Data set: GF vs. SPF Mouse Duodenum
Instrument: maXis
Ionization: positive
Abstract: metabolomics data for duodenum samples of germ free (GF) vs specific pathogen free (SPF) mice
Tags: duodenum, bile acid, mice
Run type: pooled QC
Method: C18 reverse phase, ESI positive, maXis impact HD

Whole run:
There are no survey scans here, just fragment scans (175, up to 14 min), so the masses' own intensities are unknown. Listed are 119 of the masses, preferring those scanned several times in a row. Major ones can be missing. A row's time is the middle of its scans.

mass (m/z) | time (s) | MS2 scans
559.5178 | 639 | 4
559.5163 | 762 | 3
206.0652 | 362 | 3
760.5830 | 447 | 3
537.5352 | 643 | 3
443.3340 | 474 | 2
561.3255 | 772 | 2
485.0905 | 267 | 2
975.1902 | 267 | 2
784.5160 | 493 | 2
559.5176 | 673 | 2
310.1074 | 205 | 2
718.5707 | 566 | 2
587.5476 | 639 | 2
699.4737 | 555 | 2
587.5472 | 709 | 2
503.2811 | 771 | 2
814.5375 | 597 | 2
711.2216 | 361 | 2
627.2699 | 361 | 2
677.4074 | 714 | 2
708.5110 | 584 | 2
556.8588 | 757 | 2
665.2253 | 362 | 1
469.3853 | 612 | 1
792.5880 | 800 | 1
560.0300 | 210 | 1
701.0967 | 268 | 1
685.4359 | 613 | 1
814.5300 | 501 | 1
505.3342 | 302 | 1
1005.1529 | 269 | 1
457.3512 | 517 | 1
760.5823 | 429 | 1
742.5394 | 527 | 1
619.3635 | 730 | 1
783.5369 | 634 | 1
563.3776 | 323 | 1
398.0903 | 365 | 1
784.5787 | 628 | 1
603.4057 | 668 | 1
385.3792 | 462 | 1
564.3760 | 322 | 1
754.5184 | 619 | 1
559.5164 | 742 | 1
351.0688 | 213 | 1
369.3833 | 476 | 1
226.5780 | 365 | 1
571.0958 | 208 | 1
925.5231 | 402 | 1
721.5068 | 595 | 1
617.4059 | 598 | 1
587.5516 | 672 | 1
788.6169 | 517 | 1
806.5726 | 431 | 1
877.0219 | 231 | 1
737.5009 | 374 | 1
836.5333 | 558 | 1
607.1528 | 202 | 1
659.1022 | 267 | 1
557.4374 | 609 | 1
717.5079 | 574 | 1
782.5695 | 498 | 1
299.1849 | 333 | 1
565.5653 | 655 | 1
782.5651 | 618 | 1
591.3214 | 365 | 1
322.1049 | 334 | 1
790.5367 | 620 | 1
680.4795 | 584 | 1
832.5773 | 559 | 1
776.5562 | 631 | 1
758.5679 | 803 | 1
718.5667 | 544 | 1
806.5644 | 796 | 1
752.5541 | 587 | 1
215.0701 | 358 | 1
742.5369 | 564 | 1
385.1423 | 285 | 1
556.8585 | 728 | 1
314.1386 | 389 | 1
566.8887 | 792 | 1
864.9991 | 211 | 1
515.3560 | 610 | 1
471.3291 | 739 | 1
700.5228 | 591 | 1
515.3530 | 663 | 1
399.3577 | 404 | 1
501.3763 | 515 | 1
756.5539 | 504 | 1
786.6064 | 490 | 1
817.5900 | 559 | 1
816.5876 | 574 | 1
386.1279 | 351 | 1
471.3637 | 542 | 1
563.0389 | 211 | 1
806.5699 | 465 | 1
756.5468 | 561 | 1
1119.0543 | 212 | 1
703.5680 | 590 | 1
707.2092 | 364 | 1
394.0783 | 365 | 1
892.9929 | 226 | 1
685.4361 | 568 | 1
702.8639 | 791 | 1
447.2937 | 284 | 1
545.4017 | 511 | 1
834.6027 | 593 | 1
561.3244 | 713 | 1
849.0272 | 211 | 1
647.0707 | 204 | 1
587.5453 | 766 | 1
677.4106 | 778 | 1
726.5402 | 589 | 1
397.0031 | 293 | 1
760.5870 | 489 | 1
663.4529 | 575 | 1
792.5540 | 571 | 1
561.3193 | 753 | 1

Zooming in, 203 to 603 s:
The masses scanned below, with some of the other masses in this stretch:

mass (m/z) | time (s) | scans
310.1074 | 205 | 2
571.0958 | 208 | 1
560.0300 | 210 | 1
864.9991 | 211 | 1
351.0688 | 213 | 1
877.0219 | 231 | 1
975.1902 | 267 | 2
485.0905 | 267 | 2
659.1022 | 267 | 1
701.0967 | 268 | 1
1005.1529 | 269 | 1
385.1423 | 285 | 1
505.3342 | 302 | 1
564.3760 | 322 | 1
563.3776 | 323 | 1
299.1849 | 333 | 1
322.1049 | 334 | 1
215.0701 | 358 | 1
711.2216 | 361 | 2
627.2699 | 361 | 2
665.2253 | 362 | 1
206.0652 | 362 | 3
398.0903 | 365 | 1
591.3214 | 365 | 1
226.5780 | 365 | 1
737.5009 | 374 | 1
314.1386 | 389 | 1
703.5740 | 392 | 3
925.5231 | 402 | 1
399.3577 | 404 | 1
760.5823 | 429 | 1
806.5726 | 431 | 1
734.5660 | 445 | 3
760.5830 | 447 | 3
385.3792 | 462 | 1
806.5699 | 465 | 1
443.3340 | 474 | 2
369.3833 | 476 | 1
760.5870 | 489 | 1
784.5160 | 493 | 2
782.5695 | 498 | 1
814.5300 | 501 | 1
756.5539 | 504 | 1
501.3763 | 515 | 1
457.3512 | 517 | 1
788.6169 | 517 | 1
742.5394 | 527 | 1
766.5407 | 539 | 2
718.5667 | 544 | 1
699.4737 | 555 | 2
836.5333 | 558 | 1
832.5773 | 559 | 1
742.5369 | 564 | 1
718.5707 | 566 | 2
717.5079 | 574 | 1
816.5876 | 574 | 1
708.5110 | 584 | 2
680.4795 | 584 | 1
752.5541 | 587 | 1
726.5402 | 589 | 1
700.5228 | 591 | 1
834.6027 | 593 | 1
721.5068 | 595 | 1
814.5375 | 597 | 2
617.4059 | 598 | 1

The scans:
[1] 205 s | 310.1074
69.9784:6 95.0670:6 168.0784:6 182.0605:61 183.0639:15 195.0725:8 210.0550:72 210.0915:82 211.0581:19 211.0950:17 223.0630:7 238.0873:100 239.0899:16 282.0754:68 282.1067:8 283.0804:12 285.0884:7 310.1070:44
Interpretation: Tentative composition C18H16NO4+. Confidence 0.58.
Peak formulas, by exact mass: 310.1070 = C18H16NO4+ (precursor); 282.0754 = C16H12NO4+ (C2H4 lost); 238.0873 = C15H12NO2+ (C3H4O2 lost); 210.0915 = C14H12NO+; 210.0550 = C13H8NO2+; 182.0605 = C12H8NO+

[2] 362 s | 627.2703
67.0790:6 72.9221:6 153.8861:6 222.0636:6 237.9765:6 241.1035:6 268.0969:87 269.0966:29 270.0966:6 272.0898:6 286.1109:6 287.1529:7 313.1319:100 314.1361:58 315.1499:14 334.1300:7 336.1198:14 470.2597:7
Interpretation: Tentative composition C36H39N2O8+. Confidence 0.63. Class: Benzazepines.
Peak formulas, by exact mass: 336.1198 = C17H20O7+•; 334.1300 = C17H20NO6+; 315.1499 = C21H19N2O+; 314.1361 = C15H22O7+•; 313.1319 = C18H19NO4+•; 287.1529 = C20H19N2+; 270.0966 = C12H16NO6+; 269.0966 = C20H13O+; 268.0969 = C16H14NO3+; 241.1035 = C7H17N2O7+

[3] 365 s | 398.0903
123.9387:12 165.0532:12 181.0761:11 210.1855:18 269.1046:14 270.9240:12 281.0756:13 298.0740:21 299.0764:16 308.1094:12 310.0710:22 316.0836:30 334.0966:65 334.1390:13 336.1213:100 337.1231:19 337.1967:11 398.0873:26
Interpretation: Not annotated.

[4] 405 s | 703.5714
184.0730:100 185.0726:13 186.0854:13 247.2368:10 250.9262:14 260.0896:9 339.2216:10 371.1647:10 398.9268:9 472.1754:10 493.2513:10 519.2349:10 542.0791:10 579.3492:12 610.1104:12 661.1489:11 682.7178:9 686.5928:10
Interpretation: [M+H]+ of SM 34:1;O2, C39H79N2O6P (rule-based lipid annotation).
Peak formulas, by exact mass: 184.0730 = C5H15NO4P+

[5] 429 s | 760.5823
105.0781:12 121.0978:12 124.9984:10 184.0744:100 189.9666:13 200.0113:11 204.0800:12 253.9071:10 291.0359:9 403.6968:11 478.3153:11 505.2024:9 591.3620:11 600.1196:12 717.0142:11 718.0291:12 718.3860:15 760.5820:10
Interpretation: PC 34:1, C42H82NO8P, [M+H]+; phosphatidylcholine by its class-specific fragments.
Peak formulas, by exact mass: 760.5820 = C42H83NO8P+ (precursor); 204.0800 = C15H10N+; 200.0113 = C7H7NO4P+; 189.9666 = C5H3O6P+•

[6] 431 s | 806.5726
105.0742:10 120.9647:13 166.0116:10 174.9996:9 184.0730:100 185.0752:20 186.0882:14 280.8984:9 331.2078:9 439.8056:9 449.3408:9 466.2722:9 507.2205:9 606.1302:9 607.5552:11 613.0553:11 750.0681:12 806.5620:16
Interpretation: phosphatidylcholine; PC 38:6; C46H80NO8P; [M+H]+.
Peak formulas, by exact mass: 806.5620 = C46H81NO8P+ (precursor); 466.2722 = C25H41NO5P+; 186.0882 = C5H17NO4P+; 184.0730 = C5H15NO4P+; 174.9996 = C2H8O7P+

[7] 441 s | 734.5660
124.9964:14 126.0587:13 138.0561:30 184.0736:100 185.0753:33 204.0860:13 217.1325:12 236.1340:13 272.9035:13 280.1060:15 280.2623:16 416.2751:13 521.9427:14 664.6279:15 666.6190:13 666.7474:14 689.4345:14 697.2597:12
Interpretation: [M+H]+ of PC 32:0, C40H80NO8P (rule-based lipid annotation). Only the total of carbons and double bonds is known.
Peak formulas, by exact mass: 280.2623 = C18H34NO+; 204.0860 = C8H14NO5+; 184.0736 = C5H15NO4P+

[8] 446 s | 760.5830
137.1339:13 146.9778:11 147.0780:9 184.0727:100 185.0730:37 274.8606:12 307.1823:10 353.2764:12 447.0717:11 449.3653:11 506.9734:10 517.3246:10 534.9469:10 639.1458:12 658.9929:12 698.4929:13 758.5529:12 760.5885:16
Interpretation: C42H83NO8P+; most likely C42H82NO8P as [M+H]+. No structure assigned. Confidence 0.77. Class: Glycerophospholipids.
Peak formulas, by exact mass: 760.5885 = C42H83NO8P+ (precursor); 184.0727 = C5H15NO4P+

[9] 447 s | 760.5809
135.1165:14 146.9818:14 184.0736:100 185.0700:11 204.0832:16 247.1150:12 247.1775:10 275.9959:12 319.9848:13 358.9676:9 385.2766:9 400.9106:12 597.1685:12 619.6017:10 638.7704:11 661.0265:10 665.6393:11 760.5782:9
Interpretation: C42H83NO8P+; most likely C42H82NO8P as [M+H]+. No structure assigned. Confidence 0.72. Class: Glycerophospholipids. A better scan would help confirm this.
Peak formulas, by exact mass: 760.5782 = C42H83NO8P+ (precursor); 619.6017 = C41H79O3+; 184.0736 = C5H15NO4P+; 135.1165 = C10H15+

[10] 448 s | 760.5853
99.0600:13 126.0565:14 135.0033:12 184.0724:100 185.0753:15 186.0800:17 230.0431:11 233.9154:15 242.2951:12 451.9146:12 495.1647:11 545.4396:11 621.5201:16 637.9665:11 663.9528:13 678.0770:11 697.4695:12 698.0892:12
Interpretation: PC 34:1, C42H82NO8P, [M+H]+; phosphatidylcholine by its class-specific fragments.
Peak formulas, by exact mass: 621.5201 = C35H74O6P+; 230.0431 = C5H13NO7P+; 184.0724 = C5H15NO4P+

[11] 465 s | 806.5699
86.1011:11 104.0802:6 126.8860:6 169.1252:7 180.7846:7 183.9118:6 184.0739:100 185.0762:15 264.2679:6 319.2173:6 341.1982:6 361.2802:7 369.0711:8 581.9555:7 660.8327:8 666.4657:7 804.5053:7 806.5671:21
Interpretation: Fragments are those of a phosphatidylcholine. Mass fits PC 38:6, C46H80NO8P, as [M+H]+. Sum composition; the individual chains are not resolved.
Peak formulas, by exact mass: 806.5671 = C46H81NO8P+ (precursor); 264.2679 = C18H34N+; 184.0739 = C5H15NO4P+

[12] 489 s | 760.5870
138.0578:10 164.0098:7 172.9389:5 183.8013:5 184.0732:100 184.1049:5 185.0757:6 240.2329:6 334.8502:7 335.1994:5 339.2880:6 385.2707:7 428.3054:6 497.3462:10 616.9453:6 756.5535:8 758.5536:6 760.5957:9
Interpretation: Fragments are those of a phosphatidylcholine. Mass fits PC 34:1, C42H82NO8P, as [M+H]+. Sum composition; the individual chains are not resolved.
Peak formulas, by exact mass: 385.2707 = C18H42O6P+; 339.2880 = C21H39O3+; 240.2329 = C15H30NO+; 184.0732 = C5H15NO4P+; 164.0098 = C4H7NO4P+

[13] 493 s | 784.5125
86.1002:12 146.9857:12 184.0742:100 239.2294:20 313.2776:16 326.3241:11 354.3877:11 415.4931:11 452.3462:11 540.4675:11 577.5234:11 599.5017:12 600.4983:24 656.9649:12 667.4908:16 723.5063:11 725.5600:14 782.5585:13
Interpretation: C42H75NO10P+; most likely C42H74NO10P as [M+H]+. No structure assigned. Confidence 0.71. Class: Glycerophospholipids.
Peak formulas, by exact mass: 600.4983 = C38H66NO4+; 599.5017 = C39H67O4+; 577.5234 = C40H67NO+•; 313.2776 = C22H35N+•; 184.0742 = C5H15NO4P+

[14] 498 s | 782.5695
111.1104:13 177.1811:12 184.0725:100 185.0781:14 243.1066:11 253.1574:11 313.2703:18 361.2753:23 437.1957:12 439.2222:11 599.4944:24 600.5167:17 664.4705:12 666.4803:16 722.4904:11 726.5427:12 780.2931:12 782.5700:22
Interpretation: Likely the lipid PC 36:4 (C44H80NO8P, [M+H]+). Confidence 0.75.
Peak formulas, by exact mass: 782.5700 = C44H81NO8P+ (precursor); 726.5427 = C41H77NO7P+ (C3H4O lost); 722.4904 = C41H71O8P+•; 666.4803 = C42H67O4P+•; 664.4705 = C38H67NO6P+; 600.5167 = C42H66NO+; 361.2753 = C23H37O3+; 253.1574 = C11H26O4P+; 184.0725 = C5H15NO4P+

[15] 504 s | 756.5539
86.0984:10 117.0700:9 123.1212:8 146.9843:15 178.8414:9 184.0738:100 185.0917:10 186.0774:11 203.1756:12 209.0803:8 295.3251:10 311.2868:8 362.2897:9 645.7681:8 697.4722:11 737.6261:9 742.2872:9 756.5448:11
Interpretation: C42H79NO8P+; most likely C42H78NO8P as [M+H]+. No structure assigned. Confidence 0.81. Class: Glycerophospholipids.
Peak formulas, by exact mass: 756.5448 = C42H79NO8P+ (precursor); 362.2897 = C19H40NO5+; 209.0803 = C11H13O4+; 184.0738 = C5H15NO4P+; 146.9843 = C4H4O4P+; 117.0700 = C9H9+

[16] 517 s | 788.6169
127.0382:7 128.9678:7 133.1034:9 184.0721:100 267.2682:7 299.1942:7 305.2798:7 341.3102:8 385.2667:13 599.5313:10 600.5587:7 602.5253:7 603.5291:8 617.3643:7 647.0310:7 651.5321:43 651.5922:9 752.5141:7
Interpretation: phosphatidylcholine; PC 36:1; C44H86NO8P; [M+H]+. Only the total of carbons and double bonds is known.
Peak formulas, by exact mass: 651.5922 = C41H79O5+; 602.5253 = C35H73NO4P+; 600.5587 = C36H74NO5+; 267.2682 = C18H35O+; 127.0382 = C6H7O3+

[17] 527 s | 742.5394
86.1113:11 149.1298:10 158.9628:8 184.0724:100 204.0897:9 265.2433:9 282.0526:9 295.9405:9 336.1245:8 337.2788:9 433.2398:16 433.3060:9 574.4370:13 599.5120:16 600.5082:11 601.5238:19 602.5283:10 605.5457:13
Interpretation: Tentative composition C41H77NO8P+. Confidence 0.75. Class: Glycerophospholipids.
Peak formulas, by exact mass: 602.5283 = C35H73NO4P+; 433.3060 = C23H46O5P+; 282.0526 = C12H13NO5P+; 184.0724 = C5H15NO4P+

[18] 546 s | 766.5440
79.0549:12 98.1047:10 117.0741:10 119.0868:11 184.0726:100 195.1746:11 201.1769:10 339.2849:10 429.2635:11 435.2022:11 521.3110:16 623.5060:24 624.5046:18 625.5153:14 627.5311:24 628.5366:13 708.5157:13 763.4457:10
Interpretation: Fragments with one fitting formula: 79.0549 C6H7+.

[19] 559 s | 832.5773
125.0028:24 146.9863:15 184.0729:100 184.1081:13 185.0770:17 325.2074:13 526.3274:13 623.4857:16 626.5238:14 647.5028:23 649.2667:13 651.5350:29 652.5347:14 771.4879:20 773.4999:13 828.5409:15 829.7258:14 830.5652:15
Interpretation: Tentative composition C46H84NNaO8P+. Another ion of the same compound would help confirm this. Confidence 0.54.
Peak formulas, by exact mass: 626.5238 = C35H74NNaO4P+

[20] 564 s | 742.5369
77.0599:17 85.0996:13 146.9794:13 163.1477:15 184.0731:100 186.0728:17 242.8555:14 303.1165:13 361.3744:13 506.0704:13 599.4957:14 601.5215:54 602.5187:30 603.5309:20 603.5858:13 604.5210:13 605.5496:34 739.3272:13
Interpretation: Ion formula C41H77NO8P+; adduct and structure open. Confidence 0.99. Class: Glycerophospholipids.
Peak formulas, by exact mass: 605.5496 = C39H73O4+; 601.5215 = C39H69O4+; 184.0731 = C5H15NO4P+; 163.1477 = C12H19+; 77.0599 = C3H9O2+

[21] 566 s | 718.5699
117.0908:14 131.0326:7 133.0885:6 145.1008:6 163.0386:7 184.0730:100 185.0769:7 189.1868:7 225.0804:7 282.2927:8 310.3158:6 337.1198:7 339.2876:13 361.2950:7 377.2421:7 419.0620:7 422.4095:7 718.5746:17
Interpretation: [M+H]+ of PC O-32:1, C40H80NO7P (rule-based lipid annotation).
Peak formulas, by exact mass: 718.5746 = C40H81NO7P+ (precursor); 184.0730 = C5H15NO4P+; 163.0386 = C9H7O3+; 145.1008 = C11H13+; 117.0908 = C6H13O2+

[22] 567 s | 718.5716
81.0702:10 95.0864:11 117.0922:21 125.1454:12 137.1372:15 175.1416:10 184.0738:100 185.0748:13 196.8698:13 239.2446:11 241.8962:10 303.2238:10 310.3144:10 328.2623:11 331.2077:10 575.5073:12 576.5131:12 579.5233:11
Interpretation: Lipid: PC O-32:1 (C40H80NO7P, [M+H]+). Sum composition; the individual chains are not resolved.
Peak formulas, by exact mass: 576.5131 = C33H71NO4P+; 328.2623 = C22H34NO+; 184.0738 = C5H15NO4P+; 95.0864 = C7H11+; 81.0702 = C6H9+

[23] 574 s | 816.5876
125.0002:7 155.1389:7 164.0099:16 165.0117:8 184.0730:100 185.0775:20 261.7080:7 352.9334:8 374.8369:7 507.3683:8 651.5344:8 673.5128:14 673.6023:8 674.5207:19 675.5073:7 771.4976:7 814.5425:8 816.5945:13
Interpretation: Level 3: PC O-40:8 | C48H82NO7P | [M+H]+. Only the total of carbons and double bonds is known.
Peak formulas, by exact mass: 816.5945 = C48H83NO7P+ (precursor); 184.0730 = C5H15NO4P+; 164.0099 = C4H7NO4P+; 125.0002 = C2H6O4P+

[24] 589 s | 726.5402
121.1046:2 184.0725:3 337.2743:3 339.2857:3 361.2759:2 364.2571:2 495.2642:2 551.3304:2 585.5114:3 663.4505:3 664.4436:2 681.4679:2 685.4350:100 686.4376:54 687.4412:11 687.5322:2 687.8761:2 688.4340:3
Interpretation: Tentative composition C41H77NO7P+. Much of the strong signal is not assigned to this ion.

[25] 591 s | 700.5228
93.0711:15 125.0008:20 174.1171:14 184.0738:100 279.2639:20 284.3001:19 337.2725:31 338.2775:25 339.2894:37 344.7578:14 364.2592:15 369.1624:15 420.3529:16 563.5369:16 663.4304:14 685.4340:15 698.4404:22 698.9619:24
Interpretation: Formula only (level 4): ion C39H75NO7P+; adduct uncertain.
Peak formulas, by exact mass: 364.2592 = C22H36O4+•; 339.2894 = C21H39O3+; 337.2725 = C21H37O3+; 184.0738 = C5H15NO4P+; 125.0008 = C2H6O4P+

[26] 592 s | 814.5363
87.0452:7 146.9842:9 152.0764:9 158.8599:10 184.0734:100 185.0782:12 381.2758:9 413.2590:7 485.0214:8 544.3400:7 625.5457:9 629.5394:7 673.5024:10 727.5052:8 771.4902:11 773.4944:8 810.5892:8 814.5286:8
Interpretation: Tentative composition C47H77NO8P+.
Peak formulas, by exact mass: 814.5286 = C47H77NO8P+ (precursor); 727.5052 = C44H72O6P+ (C3H5NO2 lost); 544.3400 = C28H51NO7P+; 381.2758 = C19H42O5P+; 184.0734 = C5H15NO4P+; 146.9842 = C4H4O4P+

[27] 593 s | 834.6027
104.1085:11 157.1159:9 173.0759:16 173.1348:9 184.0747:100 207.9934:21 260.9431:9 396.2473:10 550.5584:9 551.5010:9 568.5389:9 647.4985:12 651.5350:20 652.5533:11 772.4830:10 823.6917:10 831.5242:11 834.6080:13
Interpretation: Level 3: PC 40:6 | C48H84NO8P | [M+H]+. Only the total of carbons and double bonds is known.
Peak formulas, by exact mass: 834.6080 = C48H85NO8P+ (precursor); 647.4985 = C36H72O7P+; 551.5010 = C35H67O4+; 550.5584 = C36H72NO2+; 184.0747 = C12H10NO+

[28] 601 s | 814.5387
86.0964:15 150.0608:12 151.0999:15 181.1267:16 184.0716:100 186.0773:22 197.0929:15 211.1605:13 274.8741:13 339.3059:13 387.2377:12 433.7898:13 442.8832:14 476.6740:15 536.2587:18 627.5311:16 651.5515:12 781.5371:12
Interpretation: Fragments with one fitting formula: 86.0964 C5H12N+.

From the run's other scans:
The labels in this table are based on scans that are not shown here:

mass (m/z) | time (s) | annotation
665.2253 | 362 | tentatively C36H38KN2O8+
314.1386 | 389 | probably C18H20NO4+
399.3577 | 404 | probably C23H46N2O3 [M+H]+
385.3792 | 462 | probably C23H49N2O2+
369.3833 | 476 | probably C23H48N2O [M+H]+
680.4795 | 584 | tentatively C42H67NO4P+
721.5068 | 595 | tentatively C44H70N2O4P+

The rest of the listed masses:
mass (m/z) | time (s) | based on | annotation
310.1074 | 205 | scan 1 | tentatively C18H16NO4+
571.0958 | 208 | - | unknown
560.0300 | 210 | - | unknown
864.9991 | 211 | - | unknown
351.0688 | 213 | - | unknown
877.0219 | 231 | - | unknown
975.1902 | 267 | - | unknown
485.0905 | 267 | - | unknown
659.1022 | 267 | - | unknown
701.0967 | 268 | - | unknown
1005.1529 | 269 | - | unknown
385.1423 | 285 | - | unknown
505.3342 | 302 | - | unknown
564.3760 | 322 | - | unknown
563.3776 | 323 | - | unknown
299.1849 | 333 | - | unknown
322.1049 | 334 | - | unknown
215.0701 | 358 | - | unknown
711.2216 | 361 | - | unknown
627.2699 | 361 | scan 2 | tentatively C36H39N2O8+
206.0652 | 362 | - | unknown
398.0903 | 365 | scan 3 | unknown
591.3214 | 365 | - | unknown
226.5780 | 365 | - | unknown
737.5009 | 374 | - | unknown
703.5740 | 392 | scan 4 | SM 34:1;O2, C39H79N2O6P [M+H]+
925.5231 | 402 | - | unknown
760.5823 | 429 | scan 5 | PC 34:1, C42H82NO8P [M+H]+
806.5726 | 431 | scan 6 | PC 38:6, C46H80NO8P [M+H]+
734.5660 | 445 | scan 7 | PC 32:0, C40H80NO8P [M+H]+
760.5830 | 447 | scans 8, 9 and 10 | PC 34:1, C42H82NO8P [M+H]+
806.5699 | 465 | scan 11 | PC 38:6, C46H80NO8P [M+H]+
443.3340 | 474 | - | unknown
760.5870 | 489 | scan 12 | PC 34:1, C42H82NO8P [M+H]+
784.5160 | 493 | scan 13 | probably C42H74NO10P [M+H]+
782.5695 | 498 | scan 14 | likely PC 36:4, C44H80NO8P [M+H]+
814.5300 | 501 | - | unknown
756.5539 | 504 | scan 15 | probably C42H78NO8P [M+H]+
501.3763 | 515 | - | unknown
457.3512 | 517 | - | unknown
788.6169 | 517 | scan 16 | PC 36:1, C44H86NO8P [M+H]+
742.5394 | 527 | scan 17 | tentatively C41H77NO8P+
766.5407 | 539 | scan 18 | unknown
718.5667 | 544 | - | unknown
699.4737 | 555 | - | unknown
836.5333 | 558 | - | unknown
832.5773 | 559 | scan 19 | tentatively C46H84NNaO8P+
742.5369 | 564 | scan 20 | C41H77NO8P+
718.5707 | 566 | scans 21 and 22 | PC O-32:1, C40H80NO7P [M+H]+
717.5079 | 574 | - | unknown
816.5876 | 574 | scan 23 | PC O-40:8, C48H82NO7P [M+H]+
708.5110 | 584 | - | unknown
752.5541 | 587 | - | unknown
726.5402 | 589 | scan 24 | tentatively C41H77NO7P+ (the spectrum may be mixed)
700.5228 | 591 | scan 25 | C39H75NO7P+
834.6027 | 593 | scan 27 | PC 40:6, C48H84NO8P [M+H]+
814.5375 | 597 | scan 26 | tentatively C47H77NO8P+
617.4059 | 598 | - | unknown